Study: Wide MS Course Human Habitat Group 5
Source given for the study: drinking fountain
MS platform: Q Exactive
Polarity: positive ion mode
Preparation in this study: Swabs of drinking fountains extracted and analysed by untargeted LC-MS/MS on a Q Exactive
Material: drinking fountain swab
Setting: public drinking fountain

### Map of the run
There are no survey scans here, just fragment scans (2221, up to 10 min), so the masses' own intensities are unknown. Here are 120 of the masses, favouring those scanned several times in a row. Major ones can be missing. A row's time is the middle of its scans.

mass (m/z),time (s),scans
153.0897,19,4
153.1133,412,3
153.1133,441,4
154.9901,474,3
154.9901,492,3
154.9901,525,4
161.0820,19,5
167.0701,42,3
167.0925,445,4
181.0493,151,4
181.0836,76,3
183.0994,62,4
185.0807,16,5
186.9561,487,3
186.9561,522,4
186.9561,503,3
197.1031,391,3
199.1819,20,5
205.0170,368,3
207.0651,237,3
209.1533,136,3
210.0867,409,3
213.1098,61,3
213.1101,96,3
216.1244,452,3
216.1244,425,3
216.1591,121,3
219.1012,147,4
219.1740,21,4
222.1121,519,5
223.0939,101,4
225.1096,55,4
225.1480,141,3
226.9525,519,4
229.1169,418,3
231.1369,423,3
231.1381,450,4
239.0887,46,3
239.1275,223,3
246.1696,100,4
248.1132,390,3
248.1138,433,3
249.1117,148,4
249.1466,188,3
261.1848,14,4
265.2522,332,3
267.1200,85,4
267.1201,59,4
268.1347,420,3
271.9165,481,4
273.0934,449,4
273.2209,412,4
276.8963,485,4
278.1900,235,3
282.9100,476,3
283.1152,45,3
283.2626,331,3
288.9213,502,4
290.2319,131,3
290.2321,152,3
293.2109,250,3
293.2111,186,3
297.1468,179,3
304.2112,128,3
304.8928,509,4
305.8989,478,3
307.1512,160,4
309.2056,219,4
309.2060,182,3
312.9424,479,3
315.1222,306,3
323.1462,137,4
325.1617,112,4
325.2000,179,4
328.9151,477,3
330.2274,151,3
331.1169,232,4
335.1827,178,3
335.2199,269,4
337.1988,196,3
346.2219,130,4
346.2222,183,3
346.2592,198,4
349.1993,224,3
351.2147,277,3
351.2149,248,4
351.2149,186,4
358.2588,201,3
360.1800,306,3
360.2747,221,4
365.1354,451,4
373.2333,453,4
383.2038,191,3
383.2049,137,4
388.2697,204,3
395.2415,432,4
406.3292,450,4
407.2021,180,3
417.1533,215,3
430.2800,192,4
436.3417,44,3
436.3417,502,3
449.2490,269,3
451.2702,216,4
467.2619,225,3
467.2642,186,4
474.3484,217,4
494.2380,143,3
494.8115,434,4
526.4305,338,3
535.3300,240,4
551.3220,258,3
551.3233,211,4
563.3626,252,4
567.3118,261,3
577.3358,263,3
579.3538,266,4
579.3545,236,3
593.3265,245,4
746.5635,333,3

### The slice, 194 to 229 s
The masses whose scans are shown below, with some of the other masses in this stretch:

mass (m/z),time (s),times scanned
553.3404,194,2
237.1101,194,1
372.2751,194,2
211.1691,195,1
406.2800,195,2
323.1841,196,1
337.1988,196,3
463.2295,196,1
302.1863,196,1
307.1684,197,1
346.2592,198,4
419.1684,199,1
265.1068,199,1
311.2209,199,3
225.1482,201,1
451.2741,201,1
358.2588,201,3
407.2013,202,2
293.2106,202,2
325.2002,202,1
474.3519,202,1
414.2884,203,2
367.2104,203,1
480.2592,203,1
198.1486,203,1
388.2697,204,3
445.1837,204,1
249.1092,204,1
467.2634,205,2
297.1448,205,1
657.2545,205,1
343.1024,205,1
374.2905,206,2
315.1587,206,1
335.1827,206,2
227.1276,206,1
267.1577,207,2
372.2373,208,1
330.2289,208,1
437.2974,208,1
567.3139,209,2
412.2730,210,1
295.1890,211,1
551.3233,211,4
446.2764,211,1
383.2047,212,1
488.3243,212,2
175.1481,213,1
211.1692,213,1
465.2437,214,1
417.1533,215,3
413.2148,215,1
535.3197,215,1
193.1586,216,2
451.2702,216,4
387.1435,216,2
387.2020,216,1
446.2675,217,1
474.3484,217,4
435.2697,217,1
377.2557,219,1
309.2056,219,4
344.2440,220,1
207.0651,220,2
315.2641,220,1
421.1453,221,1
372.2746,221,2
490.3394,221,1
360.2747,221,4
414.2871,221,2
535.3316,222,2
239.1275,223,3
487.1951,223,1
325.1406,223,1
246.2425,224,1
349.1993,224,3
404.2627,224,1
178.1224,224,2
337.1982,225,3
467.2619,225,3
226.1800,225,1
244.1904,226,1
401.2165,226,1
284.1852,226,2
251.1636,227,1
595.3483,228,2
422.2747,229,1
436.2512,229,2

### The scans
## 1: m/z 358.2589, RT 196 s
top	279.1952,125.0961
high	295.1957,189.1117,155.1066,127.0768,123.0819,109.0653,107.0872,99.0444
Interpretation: Tentative composition C19H36NO5+. This scan alone may not settle the call.

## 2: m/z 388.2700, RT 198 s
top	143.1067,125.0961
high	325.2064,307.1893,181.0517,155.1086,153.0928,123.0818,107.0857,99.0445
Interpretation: Fragments with one fitting formula: 107.0857 C8H11+, 99.0445 C5H7O2+. No confident formula. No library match.

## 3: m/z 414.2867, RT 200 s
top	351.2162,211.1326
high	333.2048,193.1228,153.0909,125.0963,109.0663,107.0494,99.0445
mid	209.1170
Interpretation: Fragments with one fitting formula: 107.0494 C7H7O+, 99.0445 C5H7O2+. No confident formula. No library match.

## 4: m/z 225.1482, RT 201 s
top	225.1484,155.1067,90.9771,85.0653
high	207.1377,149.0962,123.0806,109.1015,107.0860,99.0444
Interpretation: Likely formula C13H20O3 ([M+H]+, ion C13H21O3+).
Peaks: 85.0653 C5H9O+; 99.0444 C5H7O2+; 107.0860 C8H11+; 109.1015 C8H13+; 149.0962 C10H13O+ (C3H8O2 lost); 155.1067 C9H15O2+ (C4H6O lost); 207.1377 C13H19O2+ (H2O lost); 225.1484 C13H21O3+ precursor

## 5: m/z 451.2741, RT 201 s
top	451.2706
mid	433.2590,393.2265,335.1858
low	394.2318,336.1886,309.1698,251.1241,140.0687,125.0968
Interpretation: No confident formula. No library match.

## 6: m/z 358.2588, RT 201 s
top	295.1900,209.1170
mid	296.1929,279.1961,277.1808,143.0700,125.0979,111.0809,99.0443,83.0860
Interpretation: Tentative composition C19H36NO5+. This scan alone may not settle the call.

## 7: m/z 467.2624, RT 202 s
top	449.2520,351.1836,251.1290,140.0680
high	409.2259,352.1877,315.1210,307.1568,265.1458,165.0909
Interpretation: Precursor loses H2O to 449.2520. Candidate ion formulas, none certain: C24H36N4NaO4+, score 0.10. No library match.

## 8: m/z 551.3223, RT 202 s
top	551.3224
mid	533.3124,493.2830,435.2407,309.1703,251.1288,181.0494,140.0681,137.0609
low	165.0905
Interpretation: Precursor loses H2O to 533.3124. No confident formula. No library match.

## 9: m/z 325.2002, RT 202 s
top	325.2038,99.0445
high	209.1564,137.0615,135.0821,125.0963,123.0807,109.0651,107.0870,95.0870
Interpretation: Fragments with one fitting formula: 109.0651 C7H9O+, 99.0445 C5H7O2+. No confident formula. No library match.

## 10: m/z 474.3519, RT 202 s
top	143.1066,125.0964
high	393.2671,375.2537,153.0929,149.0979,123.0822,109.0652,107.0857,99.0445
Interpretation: Fragments with one fitting formula: 109.0652 C7H9O+, 107.0857 C8H11+, 99.0445 C5H7O2+. No confident formula. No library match.

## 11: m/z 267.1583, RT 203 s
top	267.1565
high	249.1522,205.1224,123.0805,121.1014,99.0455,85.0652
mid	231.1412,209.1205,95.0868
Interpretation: Precursor loses C6H10O4 to 121.1014. Fragments with one fitting formula: 121.1014 C9H13+, 85.0652 C5H9O+. No confident formula. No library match.

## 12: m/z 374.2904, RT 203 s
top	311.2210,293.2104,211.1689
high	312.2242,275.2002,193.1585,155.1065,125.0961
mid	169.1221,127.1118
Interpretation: Tentative composition C20H40NO5+. This spectrum alone may not be enough to confirm it.
Peaks: 127.1118 C8H15O+; 155.1065 C9H15O2+; 169.1221 C10H17O2+; 193.1585 C13H21O+; 211.1689 C13H23O2+; 275.2002 C18H27O2+; 293.2104 C18H29O3+; 311.2210 C18H31O4+

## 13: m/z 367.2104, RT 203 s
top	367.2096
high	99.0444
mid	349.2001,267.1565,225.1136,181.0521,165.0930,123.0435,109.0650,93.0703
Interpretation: Precursor loses H2O to 349.2001. Fragments with one fitting formula: 109.0650 C7H9O+, 99.0444 C5H7O2+, 93.0703 C7H9+. No confident formula. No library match.

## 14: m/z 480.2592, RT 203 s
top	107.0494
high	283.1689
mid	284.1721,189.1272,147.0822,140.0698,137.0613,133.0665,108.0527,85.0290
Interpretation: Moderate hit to 2-[1,7-bis(4-hydroxyphenyl)heptan-3-yloxy]-6-(hydroxymethyl)oxane-3,4,5-triol, OCC1OC(OC(CCCCc2ccc(O)cc2)CCc2ccc(O)cc2)C(O)C(O)C1O; C25H34O8 as [M+NH4]+. The formula is firmer than the structure.
Peaks: 85.0290 C4H5O2+; 107.0494 C7H7O+; 189.1272 C13H17O+; 283.1689 C19H23O2+

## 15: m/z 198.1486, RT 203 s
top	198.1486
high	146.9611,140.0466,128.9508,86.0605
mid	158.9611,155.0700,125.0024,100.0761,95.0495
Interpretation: Tentative composition C11H20NO2+. This spectrum alone may not be enough to confirm it. Some main peaks are unassigned, so the spectrum may be mixed.

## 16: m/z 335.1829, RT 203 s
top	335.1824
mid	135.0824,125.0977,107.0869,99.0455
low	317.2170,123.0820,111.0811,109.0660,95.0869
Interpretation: Tentative composition C17H28NaO5+. This ion alone may not settle the call.

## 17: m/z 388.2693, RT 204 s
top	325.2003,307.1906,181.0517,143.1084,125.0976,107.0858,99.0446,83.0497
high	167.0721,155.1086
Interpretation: Tentative composition C20H38NO6+. This ion alone may not settle the call.

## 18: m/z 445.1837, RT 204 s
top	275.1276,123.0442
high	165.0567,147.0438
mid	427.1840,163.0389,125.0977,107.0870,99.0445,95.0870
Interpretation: Fragments with one fitting formula: 123.0442 C7H7O2+, 99.0445 C5H7O2+. No confident formula. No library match.

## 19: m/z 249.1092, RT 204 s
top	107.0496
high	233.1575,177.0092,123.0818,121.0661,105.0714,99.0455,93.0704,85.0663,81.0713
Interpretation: Fragments with one fitting formula: 107.0496 C7H7O+, 93.0704 C7H9+. No confident formula. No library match.

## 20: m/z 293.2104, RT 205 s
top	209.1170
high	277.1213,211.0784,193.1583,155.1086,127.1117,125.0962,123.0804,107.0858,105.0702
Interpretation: Composition C18H29O3+; not identified further.
Peaks: 105.0702 C8H9+; 107.0858 C8H11+; 127.1117 C8H15O+; 193.1583 C13H21O+; 209.1170 C12H17O3+ (C6H12 lost)

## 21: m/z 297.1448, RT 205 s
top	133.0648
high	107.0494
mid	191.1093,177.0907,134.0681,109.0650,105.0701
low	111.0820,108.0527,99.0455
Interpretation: Fragments with one fitting formula: 109.0650 C7H9O+, 107.0494 C7H7O+, 105.0701 C8H9+. Candidate ion formulas, none certain: C12H26O6P+, score 0.17; C14H21N2O5+, score 0.12. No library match.

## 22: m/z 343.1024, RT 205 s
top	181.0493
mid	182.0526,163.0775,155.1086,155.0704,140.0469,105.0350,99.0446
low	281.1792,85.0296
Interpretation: Likely formula C15H20O10 ([M+H-H2O]+, ion C15H19O9+). This scan alone may not settle the call.
Peaks: 99.0446 C5H7O2+; 155.0704 C8H11O3+; 181.0493 C9H9O4+
Chance of each structure for C15H20O10 [M+H-H2O]+: COc1cc(C(=O)OCC2OC(O)C(O)C(O)C2O)cc(OC)c1O 41%; Benzoic acid + 1O, 2MeO, O-Hex, COc1cc(C(=O)OC2OC(CO)C(O)C(O)C2O)cc(OC)c1O 7%; COc1cc(C(=O)OC2C(O)OC(CO)C(O)C2O)cc(OC)c1O 3%; not listed 49%

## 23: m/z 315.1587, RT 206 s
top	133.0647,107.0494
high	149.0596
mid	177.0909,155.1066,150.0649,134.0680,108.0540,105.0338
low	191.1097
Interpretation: Level 3: C19H22O4 | [M+H]+ | Platyphyllonol or isomer | O=C(CCc1ccc(O)cc1)CC(O)CCc1ccc(O)cc1 Could also be 1-(3,4-dihydroxyphenyl)-7-(4-hydroxyphenyl)heptan-3-one (O=C(CCCCc1ccc(O)cc1)CCc1ccc(O)c(O)c1).
Peaks: 107.0494 C7H7O+; 133.0647 C9H9O+

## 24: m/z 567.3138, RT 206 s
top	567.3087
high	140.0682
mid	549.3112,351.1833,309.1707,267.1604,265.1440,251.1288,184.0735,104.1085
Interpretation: No confident formula. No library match.

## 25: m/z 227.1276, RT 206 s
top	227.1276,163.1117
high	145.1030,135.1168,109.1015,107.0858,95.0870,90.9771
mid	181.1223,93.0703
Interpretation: Likely formula C12H18O4 ([M+H]+, ion C12H19O4+).

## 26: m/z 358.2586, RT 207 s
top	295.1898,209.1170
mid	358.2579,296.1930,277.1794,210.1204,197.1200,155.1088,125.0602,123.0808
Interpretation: Tentative composition C19H36NO5+. This scan alone may not settle the call. Some main peaks are unassigned, so the spectrum may be mixed.

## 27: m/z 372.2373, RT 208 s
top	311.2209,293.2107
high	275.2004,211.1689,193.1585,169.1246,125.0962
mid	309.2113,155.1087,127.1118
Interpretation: Candidate ion formulas, none certain: C19H34NO6+, score 0.63. Under C19H34NO6+: fragment formulas: 311.2209 C18H31O4+, 293.2107 C18H29O3+, 275.2004 C18H27O2+, 211.1689 C13H23O2+, 193.1585 C13H21O+, 127.1118 C8H15O+. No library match.

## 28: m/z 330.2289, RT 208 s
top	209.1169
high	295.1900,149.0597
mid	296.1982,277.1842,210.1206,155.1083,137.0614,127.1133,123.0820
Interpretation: Composition C17H32NO5+; not identified further. This scan alone may not settle the call. Some main peaks are unassigned, so the spectrum may be mixed.

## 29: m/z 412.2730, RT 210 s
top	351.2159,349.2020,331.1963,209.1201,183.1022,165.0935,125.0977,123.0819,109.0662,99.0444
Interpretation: Fragments with one fitting formula: 99.0444 C5H7O2+. No confident formula. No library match.

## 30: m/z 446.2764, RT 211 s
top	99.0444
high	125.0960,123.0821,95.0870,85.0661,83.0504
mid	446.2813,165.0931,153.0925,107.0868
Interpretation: Fragments with one fitting formula: 99.0444 C5H7O2+. No confident formula. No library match.

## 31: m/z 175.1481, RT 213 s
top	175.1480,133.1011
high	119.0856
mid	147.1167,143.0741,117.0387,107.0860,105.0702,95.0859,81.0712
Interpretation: Composition C13H19+; not identified further.
Peaks: 95.0859 C7H11+ (C6H8 lost); 105.0702 C8H9+ (C5H10 lost); 107.0860 C8H11+ (C5H8 lost); 119.0856 C9H11+ (C4H8 lost); 133.1011 C10H13+ (C3H6 lost); 147.1167 C11H15+ (C2H4 lost); 175.1480 C13H19+ precursor

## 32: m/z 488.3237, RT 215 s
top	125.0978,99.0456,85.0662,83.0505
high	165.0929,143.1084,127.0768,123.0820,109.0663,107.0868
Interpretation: No confident formula. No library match.

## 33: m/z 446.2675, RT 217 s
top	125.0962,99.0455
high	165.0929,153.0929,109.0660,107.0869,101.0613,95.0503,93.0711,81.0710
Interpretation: No confident formula. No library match.

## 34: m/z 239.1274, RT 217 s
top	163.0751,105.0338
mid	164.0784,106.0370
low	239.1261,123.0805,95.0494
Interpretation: Likely formula C13H18O4 ([M+H]+, ion C13H19O4+). Likely class: Benzene and substituted derivatives.
Peaks: 95.0494 C6H7O+; 105.0338 C7H5O+; 163.0751 C10H11O2+ (C3H8O2 lost); 239.1261 C13H19O4+ precursor

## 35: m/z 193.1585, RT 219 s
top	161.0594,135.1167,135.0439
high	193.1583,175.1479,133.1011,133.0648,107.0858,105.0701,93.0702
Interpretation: Composition C13H21O+; not identified further.
Peaks: 93.0702 C7H9+; 105.0701 C8H9+ (C5H12O lost); 107.0858 C8H11+ (C5H10O lost); 133.1011 C10H13+ (C3H8O lost); 135.1167 C10H15+ (C3H6O lost); 175.1479 C13H19+ (H2O lost); 193.1583 C13H21O+ precursor

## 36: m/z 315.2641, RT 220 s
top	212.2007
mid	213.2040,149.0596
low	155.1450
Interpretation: [M+H]+ of C17H34N2O3; best candidate, uncertain: 2-[3-(decanoylamino)propyl-dimethylazaniumyl]acetate, CCCCCCCCCC(=O)NCCC[N+](C)(C)CC(=O)[O-].
Peaks: 149.0596 C9H9O2+; 212.2007 C13H26NO+
Chance of each structure for C17H34N2O3 [M+H]+: 2-[3-(decanoylamino)propyl-dimethylazaniumyl]acetate, CCCCCCCCCC(=O)NCCC[N+](C)(C)CC(=O)[O-] 54%; not listed 46%

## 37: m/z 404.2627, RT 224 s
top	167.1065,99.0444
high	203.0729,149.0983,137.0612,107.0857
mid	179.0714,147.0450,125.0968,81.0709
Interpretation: Tentative composition C20H38NO7+.
Peaks: 81.0709 C6H9+; 99.0444 C5H7O2+; 107.0857 C8H11+; 147.0450 C9H7O2+; 167.1065 C10H15O2+; 179.0714 C10H11O3+

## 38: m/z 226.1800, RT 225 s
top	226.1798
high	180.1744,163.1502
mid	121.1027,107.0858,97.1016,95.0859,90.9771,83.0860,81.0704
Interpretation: Composition C13H24NO2+; not identified further.
Peaks: 81.0704 C6H9+; 83.0860 C6H11+; 95.0859 C7H11+; 97.1016 C7H13+; 107.0858 C8H11+; 180.1744 C12H22N+ (CH2O2 lost); 226.1798 C13H24NO2+ precursor

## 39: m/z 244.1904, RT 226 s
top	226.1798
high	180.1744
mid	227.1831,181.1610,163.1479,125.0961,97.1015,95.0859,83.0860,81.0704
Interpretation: Likely formula C13H25NO3 ([M+H]+, ion C13H26NO3+).
Peaks: 81.0704 C6H9+; 83.0860 C6H11+; 95.0859 C7H11+; 97.1015 C7H13+; 163.1479 C12H19+; 180.1744 C12H22N+ (CH2O2 + H2O lost); 226.1798 C13H24NO2+ (H2O lost)
Chance of each structure for C13H25NO3 [M+H]+: 13-amino-13-oxotridecanoic acid, NC(=O)CCCCCCCCCCCC(=O)O (in silico) 21%; not listed 79%

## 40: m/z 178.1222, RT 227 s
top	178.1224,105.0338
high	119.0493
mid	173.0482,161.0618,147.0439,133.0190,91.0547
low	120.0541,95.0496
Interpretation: Tentative composition C11H16NO+. This scan alone may not settle the call.
Peaks: 91.0547 C7H7+ (C4H9NO lost); 95.0496 C6H7O+ (C5H9N lost); 105.0338 C7H5O+ (C4H11N lost); 119.0493 C8H7O+ (C3H9N lost); 178.1224 C11H16NO+ precursor

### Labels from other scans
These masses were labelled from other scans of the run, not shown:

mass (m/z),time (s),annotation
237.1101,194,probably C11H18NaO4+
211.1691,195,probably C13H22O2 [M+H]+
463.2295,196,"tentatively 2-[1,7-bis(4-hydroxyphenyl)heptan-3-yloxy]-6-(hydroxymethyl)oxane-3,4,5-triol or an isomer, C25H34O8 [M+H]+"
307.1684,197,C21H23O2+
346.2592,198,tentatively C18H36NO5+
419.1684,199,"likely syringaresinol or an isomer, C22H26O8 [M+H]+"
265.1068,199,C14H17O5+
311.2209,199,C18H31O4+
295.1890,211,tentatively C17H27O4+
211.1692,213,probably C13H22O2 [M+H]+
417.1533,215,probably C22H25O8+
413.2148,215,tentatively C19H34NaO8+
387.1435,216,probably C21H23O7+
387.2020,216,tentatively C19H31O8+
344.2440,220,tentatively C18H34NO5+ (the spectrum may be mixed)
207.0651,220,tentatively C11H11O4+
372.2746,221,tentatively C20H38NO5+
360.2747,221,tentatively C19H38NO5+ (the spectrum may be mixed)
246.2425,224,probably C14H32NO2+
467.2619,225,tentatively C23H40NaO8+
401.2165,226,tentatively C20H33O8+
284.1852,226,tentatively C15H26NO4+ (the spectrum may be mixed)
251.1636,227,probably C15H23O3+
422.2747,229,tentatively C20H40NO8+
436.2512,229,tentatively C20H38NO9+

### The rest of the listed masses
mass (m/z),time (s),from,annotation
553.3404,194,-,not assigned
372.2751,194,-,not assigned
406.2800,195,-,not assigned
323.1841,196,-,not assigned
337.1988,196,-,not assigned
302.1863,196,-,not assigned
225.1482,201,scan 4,probably C13H20O3 [M+H]+
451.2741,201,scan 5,not assigned
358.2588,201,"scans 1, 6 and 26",tentatively C19H36NO5+
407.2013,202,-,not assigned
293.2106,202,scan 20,C18H29O3+
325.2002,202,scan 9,not assigned
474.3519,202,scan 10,not assigned
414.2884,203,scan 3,not assigned
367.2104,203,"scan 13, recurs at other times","not assigned (perhaps background, or a peak's tail)"
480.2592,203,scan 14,"tentatively 2-[1,7-bis(4-hydroxyphenyl)heptan-3-yloxy]-6-(hydroxymethyl)oxane-3,4,5-triol or an isomer, C25H34O8 [M+NH4]+"
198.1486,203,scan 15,tentatively C11H20NO2+ (the spectrum may be mixed)
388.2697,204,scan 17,tentatively C20H38NO6+
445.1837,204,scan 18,not assigned
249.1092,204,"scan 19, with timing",probably [M+Na]+ of the molecule that gives 227.1276 (C12H18O4)
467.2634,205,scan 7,not assigned
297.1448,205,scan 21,not assigned
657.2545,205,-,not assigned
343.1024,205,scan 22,probably C15H20O10 [M+H-H2O]+
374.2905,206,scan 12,tentatively C20H40NO5+
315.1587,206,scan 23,"tentatively Platyphyllonol or an isomer, C19H22O4 [M+H]+"
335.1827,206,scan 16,tentatively C17H28NaO5+
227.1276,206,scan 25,probably C12H18O4 [M+H]+
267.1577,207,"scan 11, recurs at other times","not assigned (perhaps background, or a peak's tail)"
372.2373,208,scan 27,not assigned
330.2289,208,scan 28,probably C17H32NO5+ (the spectrum may be mixed)
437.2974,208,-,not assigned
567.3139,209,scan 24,not assigned
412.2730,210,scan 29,not assigned
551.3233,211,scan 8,not assigned
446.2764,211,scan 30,not assigned
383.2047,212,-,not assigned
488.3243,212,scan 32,not assigned
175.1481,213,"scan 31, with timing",probably [M+H-2H2O]+ of the molecule that gives 211.1692 (C13H22O2)
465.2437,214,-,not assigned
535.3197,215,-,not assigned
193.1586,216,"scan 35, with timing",probably [M+H-H2O]+ of the molecule that gives 211.1692 (C13H22O2)
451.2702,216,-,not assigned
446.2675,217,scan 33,not assigned
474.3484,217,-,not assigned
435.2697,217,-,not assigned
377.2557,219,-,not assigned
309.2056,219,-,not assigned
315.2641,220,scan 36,"tentatively 2-[3-(decanoylamino)propyl-dimethylazaniumyl]acetate, C17H34N2O3 [M+H]+, usually a lab contaminant"
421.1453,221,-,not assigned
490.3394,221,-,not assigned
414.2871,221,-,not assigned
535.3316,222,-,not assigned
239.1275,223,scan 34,probably C13H18O4 [M+H]+
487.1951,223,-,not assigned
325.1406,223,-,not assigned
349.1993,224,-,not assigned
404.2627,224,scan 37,tentatively C20H38NO7+
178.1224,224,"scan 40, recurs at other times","tentatively C11H16NO+ (perhaps background, or a peak's tail)"
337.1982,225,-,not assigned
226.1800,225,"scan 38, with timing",probably [M+H-H2O]+ of the molecule that gives 244.1904 (C13H25NO3)
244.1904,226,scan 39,probably C13H25NO3 [M+H]+
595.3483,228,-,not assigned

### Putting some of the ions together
- At 206 s, 2 masses probably come from one molecule, C12H18O4: 227.1276 [M+H]+ and 249.1092 [M+Na]+.
- At 213 s, 3 masses probably come from one molecule, C13H22O2: 211.1692 [M+H]+, 193.1586 [M+H-H2O]+ and 175.1481 [M+H-2H2O]+.
- At 226 s, 2 masses probably come from one molecule, C13H25NO3: 244.1904 [M+H]+ and 226.1800 [M+H-H2O]+.